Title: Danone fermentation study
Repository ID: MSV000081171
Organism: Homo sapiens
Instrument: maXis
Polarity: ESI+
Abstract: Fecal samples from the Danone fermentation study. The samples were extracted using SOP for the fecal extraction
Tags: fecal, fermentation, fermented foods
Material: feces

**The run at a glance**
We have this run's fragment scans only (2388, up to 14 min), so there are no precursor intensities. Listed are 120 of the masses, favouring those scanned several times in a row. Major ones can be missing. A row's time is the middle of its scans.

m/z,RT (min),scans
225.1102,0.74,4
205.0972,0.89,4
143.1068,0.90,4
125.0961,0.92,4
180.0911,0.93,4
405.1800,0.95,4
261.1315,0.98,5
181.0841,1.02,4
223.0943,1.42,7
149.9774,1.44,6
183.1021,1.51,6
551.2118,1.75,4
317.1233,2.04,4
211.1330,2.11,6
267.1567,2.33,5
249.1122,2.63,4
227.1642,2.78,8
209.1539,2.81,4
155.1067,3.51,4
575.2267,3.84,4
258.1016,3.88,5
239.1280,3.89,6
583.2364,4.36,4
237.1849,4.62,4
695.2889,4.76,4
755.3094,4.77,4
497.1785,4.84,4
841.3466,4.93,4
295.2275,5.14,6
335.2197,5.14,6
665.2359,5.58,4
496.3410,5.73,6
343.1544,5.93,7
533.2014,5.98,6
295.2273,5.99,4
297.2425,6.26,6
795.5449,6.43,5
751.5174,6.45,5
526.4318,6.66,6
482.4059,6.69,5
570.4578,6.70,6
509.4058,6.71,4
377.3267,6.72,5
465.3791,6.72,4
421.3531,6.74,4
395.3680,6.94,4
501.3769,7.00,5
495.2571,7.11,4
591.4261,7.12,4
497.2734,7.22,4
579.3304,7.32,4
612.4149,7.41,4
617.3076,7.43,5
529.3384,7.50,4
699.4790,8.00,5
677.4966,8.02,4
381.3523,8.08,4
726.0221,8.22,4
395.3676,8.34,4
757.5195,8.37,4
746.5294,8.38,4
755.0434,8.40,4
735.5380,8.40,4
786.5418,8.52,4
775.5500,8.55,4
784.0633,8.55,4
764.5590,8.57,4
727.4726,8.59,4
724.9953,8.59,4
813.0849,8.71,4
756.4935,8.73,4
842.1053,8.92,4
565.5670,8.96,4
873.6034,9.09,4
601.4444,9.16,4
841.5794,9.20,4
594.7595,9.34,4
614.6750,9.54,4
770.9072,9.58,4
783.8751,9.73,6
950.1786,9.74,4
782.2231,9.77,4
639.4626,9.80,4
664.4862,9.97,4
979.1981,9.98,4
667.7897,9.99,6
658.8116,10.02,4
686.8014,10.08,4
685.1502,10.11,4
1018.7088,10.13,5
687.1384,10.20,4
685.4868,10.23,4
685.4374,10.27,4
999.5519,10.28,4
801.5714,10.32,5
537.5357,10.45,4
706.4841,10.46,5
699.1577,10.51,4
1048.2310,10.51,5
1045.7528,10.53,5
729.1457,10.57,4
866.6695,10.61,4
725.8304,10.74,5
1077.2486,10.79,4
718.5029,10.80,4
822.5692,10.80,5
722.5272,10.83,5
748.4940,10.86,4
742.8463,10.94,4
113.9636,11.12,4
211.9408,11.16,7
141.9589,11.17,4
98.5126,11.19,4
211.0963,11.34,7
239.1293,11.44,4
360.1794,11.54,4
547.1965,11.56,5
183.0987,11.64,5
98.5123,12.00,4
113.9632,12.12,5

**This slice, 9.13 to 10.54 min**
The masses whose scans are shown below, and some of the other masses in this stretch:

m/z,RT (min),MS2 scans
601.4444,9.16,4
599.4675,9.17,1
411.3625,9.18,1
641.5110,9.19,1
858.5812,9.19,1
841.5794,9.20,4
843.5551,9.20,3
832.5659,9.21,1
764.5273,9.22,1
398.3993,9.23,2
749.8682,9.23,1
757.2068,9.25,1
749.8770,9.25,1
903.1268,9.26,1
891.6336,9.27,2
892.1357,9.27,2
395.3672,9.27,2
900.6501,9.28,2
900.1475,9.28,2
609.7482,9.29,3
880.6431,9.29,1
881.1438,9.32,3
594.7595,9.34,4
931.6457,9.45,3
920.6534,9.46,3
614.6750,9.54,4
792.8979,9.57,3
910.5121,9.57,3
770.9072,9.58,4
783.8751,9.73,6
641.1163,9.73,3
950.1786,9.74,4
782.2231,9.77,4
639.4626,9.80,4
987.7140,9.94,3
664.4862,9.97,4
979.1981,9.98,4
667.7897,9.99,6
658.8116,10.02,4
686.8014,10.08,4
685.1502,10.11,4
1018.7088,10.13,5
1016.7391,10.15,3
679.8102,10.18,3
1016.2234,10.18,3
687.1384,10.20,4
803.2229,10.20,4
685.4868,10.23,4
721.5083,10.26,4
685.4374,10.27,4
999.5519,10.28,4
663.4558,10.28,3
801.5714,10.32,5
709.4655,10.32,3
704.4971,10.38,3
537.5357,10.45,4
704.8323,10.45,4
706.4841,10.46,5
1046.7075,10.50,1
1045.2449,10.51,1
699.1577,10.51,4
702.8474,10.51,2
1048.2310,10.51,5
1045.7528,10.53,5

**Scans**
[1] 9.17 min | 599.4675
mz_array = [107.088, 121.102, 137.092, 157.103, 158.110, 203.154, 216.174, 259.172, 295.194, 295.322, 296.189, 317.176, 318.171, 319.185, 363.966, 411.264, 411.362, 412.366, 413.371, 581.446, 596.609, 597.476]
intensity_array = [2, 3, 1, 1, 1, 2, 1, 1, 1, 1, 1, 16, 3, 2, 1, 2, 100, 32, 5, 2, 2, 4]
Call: Tentative composition C38H63O5+. A better scan would help confirm this. Estimated probability 0.71.
Fragment ions:
- 411.362 C29H47O+ (C9H16O4 lost)
- 317.176 C19H25O4+

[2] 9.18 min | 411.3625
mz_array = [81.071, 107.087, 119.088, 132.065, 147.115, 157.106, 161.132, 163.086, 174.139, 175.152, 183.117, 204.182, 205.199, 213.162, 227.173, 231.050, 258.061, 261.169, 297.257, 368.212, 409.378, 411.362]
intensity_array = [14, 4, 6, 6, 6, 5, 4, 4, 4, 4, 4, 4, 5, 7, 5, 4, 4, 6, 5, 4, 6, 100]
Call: Tentative composition C29H47O+.

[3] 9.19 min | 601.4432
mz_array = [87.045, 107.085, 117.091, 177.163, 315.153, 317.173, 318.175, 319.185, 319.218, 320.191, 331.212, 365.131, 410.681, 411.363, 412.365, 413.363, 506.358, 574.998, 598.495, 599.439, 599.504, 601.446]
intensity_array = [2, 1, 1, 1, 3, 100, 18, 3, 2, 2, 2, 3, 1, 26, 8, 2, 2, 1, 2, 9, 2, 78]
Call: Tentative composition C37H61O6+. A better scan would help confirm this. Estimated probability 0.78.
Fragment ions:
- 601.446 C37H61O6+ (precursor)
- 411.363 C29H47O+ (C8H14O5 lost)
- 317.173 C19H25O4+

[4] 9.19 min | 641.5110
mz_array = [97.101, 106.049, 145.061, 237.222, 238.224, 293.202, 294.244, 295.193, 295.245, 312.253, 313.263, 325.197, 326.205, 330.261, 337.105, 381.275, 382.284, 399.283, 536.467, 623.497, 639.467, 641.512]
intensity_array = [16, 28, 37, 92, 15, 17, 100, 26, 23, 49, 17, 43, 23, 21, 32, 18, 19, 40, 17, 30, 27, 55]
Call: Ion C36H69N2O7+, likely [M+H]+ of C36H68N2O7; structure open. Estimated probability 0.92. Likely class: Carboxylic acids and derivatives.
Fragment ions:
- 641.512 C36H69N2O7+ (precursor)
- 623.497 C36H67N2O6+ (H2O lost)
- 536.467 C33H62NO4+ (C3H7NO3 lost)
- 399.283 C21H39N2O5+
- 382.284 C21H38N2O4+•
- 381.275 C21H37N2O4+
- 313.263 C21H33N2+
- 312.253 C18H34NO3+
- 295.193 C20H25NO+•
- 294.244 C18H32NO2+
- 293.202 C20H25N2+
- 237.222 C16H29O+
- 145.061 C5H9N2O3+
- 106.049 C3H8NO3+
- 97.101 C7H13+
Chance of each structure for C36H68N2O7 [M+H]+:
- Topostin D (D640), CCCCCCCCCCCCCC(CC(=O)NCC(=O)NC(CO)C(=O)O)OC(=O)CCCCCCCCCCCC(C)C (0.14)
- CC(C)CCCCCCCCCCCC(=O)OC(CCCCCCCCCCC(C)C)CC(=O)NCC(=O)NC(CO)C(=O)O (0.14)
- NAGlySer 15:0/16:0, CCCCCCCCCCCCCCC(=O)OC(CCCCCCCC)CCCCCCC(=O)NCC(=O)NC(CO)C(=O)O (0.04)
- not listed (0.68)

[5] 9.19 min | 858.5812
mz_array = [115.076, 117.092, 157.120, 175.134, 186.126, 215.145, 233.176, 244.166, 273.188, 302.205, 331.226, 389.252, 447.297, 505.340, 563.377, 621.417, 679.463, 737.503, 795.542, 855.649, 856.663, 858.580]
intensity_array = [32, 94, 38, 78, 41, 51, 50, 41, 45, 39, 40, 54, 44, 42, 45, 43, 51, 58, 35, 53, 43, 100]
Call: Fragments with one fitting formula: 117.092 C6H13O2+, 115.076 C6H11O2+.

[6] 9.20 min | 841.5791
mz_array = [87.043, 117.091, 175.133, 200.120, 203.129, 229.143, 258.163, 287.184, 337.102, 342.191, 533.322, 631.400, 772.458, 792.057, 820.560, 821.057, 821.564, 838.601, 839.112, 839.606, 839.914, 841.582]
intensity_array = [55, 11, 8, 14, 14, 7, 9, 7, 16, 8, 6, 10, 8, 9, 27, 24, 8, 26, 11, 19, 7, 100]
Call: Fragments with one fitting formula: 117.091 C6H13O2+, 87.043 C4H7O2+.

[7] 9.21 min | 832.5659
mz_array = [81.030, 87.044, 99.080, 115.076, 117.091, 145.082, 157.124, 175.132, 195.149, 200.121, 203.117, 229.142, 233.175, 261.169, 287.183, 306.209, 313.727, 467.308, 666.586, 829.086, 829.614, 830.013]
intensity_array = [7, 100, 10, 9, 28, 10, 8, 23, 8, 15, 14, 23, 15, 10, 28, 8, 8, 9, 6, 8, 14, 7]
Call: Fragments with one fitting formula: 117.091 C6H13O2+, 115.076 C6H11O2+, 87.044 C4H7O2+.

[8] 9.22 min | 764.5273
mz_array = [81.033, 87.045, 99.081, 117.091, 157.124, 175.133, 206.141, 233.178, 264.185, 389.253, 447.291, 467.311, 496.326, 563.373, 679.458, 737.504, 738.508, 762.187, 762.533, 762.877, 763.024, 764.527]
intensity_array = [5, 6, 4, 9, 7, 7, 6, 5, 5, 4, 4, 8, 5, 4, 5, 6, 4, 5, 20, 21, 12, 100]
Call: Tentative composition C43H75NO8P+. A better scan would help confirm this.

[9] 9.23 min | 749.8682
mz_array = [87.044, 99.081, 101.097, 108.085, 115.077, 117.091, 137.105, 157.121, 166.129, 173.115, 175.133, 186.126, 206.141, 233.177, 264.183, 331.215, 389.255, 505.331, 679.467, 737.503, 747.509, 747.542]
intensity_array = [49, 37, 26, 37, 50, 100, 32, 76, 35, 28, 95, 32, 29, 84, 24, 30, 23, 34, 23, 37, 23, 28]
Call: Fragments with one fitting formula: 101.097 C6H13O+, 99.081 C6H11O+, 87.044 C4H7O2+.

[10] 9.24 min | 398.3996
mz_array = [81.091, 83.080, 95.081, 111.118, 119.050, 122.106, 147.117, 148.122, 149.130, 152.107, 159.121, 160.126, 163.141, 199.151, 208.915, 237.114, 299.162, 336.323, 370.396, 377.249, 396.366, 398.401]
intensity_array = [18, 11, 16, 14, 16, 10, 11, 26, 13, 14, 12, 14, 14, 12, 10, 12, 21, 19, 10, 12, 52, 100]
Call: Tentative composition C25H52NO2+. A better scan would help confirm this.

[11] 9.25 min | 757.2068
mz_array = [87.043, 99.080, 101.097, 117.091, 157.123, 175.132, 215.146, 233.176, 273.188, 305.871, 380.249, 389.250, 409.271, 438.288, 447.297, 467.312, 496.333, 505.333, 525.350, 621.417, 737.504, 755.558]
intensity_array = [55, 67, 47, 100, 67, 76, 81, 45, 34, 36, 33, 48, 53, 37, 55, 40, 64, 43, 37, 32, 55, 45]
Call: Fragments with one fitting formula: 157.123 C9H17O2+, 101.097 C6H13O+, 87.043 C4H7O2+.

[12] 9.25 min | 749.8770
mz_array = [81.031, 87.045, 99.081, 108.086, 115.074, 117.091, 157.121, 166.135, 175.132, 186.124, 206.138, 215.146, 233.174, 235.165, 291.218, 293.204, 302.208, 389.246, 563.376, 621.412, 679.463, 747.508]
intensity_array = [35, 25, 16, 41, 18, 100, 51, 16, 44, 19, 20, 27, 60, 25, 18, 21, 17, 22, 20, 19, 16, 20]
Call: Fragments with one fitting formula: 99.081 C6H11O+, 87.045 C4H7O2+.

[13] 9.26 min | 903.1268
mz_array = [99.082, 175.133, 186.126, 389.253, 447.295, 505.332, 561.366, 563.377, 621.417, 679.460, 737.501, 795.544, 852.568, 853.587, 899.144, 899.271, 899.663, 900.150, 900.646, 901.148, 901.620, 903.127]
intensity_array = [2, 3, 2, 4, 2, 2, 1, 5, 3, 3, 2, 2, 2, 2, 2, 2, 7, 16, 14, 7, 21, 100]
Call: Unassigned.

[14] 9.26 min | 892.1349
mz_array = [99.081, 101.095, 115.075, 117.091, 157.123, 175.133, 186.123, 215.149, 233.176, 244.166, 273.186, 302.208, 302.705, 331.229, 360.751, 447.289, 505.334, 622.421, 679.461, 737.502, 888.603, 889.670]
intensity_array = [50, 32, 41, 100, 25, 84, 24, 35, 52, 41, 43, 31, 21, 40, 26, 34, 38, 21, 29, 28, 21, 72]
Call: Fragments with one fitting formula: 157.123 C9H17O2+, 99.081 C6H11O+.

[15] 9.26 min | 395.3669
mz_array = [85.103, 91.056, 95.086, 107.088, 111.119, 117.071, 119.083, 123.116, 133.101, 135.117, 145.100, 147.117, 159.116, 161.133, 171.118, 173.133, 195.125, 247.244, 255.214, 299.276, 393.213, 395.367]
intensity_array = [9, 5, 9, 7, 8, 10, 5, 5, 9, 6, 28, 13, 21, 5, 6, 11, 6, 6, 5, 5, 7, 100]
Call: Tentative composition C29H47+.

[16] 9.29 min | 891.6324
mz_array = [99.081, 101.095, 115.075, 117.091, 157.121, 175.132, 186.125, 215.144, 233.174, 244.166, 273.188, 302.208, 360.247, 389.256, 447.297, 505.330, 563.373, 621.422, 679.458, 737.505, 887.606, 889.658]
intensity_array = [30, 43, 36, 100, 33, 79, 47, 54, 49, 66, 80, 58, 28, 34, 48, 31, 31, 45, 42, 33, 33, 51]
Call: Fragments with one fitting formula: 99.081 C6H11O+.

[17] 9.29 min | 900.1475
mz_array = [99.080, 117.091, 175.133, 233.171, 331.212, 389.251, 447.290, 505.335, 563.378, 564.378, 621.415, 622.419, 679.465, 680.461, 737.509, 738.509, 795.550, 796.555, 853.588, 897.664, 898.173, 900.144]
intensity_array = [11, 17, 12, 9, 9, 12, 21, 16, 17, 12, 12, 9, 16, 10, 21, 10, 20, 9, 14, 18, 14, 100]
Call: Unassigned.

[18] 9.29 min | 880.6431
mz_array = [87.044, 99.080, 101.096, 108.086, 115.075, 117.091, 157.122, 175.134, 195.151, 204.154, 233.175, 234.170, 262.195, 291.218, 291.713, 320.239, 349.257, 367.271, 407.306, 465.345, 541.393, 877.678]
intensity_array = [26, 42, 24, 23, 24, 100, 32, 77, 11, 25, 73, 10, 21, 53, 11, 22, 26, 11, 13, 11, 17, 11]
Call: Fragments with one fitting formula: 87.044 C4H7O2+.

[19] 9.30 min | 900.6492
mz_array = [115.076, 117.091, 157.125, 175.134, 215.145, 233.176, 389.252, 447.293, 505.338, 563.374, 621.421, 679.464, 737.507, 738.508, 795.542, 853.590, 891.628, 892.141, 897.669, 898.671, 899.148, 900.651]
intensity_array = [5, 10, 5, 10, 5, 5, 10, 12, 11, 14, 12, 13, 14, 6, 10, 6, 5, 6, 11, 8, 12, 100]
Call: Fragments with one fitting formula: 117.091 C6H13O2+, 115.076 C6H11O2+.

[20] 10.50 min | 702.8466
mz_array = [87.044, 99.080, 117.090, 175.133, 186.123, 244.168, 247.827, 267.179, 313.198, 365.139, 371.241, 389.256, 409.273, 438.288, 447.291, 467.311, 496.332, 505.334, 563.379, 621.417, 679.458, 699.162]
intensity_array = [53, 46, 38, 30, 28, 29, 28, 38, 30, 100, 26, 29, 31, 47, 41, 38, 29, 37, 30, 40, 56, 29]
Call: Fragments with one fitting formula: 87.044 C4H7O2+.

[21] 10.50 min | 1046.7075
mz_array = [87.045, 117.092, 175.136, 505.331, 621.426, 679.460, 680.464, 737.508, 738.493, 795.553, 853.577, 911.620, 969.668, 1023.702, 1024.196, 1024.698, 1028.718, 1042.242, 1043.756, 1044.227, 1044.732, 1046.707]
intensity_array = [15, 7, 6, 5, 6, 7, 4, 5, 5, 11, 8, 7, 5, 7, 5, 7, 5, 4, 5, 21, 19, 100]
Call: Fragments with one fitting formula: 117.092 C6H13O2+, 87.045 C4H7O2+.

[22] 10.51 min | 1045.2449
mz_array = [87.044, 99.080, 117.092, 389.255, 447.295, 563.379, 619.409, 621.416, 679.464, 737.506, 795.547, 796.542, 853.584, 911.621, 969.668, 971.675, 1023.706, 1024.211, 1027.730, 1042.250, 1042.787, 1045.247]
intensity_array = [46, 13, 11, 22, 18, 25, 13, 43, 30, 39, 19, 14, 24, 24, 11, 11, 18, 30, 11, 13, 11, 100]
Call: Fragments with one fitting formula: 117.092 C6H13O2+, 87.044 C4H7O2+.

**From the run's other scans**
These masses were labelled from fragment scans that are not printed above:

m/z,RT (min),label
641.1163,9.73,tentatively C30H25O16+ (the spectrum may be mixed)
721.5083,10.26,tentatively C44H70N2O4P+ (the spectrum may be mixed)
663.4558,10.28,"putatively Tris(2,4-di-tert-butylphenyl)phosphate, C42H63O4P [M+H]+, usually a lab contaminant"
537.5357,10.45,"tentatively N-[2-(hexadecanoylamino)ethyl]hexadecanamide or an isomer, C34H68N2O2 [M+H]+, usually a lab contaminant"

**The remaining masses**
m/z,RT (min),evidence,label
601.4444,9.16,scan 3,tentatively C37H61O6+
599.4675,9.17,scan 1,tentatively C38H63O5+
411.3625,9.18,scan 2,tentatively C29H47O+
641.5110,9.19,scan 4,probably C36H68N2O7 [M+H]+
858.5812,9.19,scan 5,unknown
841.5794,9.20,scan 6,unknown
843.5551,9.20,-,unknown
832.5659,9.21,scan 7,unknown
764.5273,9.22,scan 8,tentatively C43H75NO8P+
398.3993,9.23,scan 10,tentatively C25H52NO2+
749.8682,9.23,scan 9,unknown
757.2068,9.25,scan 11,unknown
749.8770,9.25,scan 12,unknown
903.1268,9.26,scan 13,unknown
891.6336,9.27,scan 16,unknown
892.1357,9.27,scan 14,unknown
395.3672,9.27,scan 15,tentatively C29H47+
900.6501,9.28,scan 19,unknown
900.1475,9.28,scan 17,unknown
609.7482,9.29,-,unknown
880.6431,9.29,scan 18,unknown
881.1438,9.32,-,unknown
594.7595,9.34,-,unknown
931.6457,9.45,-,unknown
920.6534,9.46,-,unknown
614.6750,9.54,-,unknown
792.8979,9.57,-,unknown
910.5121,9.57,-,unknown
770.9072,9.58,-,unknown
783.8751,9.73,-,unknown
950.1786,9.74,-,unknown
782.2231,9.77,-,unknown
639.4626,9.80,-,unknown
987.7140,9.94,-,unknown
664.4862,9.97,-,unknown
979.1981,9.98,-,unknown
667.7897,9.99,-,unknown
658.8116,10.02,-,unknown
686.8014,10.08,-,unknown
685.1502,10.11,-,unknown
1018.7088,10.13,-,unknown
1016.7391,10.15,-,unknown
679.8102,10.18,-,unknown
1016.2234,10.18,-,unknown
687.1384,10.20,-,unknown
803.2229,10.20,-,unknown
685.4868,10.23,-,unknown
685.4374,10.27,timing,"probably [M+Na]+ of the molecule that gives 663.4558 (putatively Tris(2,4-di-tert-butylphenyl)phosphate), usually a lab contaminant"
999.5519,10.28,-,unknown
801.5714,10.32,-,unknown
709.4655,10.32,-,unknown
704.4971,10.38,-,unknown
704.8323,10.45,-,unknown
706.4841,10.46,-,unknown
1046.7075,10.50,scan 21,unknown
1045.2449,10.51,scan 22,unknown
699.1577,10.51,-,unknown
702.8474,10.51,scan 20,unknown
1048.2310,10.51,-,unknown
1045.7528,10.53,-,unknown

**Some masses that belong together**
- At 10.28 min, 2 masses probably come from one molecule, putatively Tris(2,4-di-tert-butylphenyl)phosphate (C42H63O4P), usually a lab contaminant: 663.4558 [M+H]+ and 685.4374 [M+Na]+.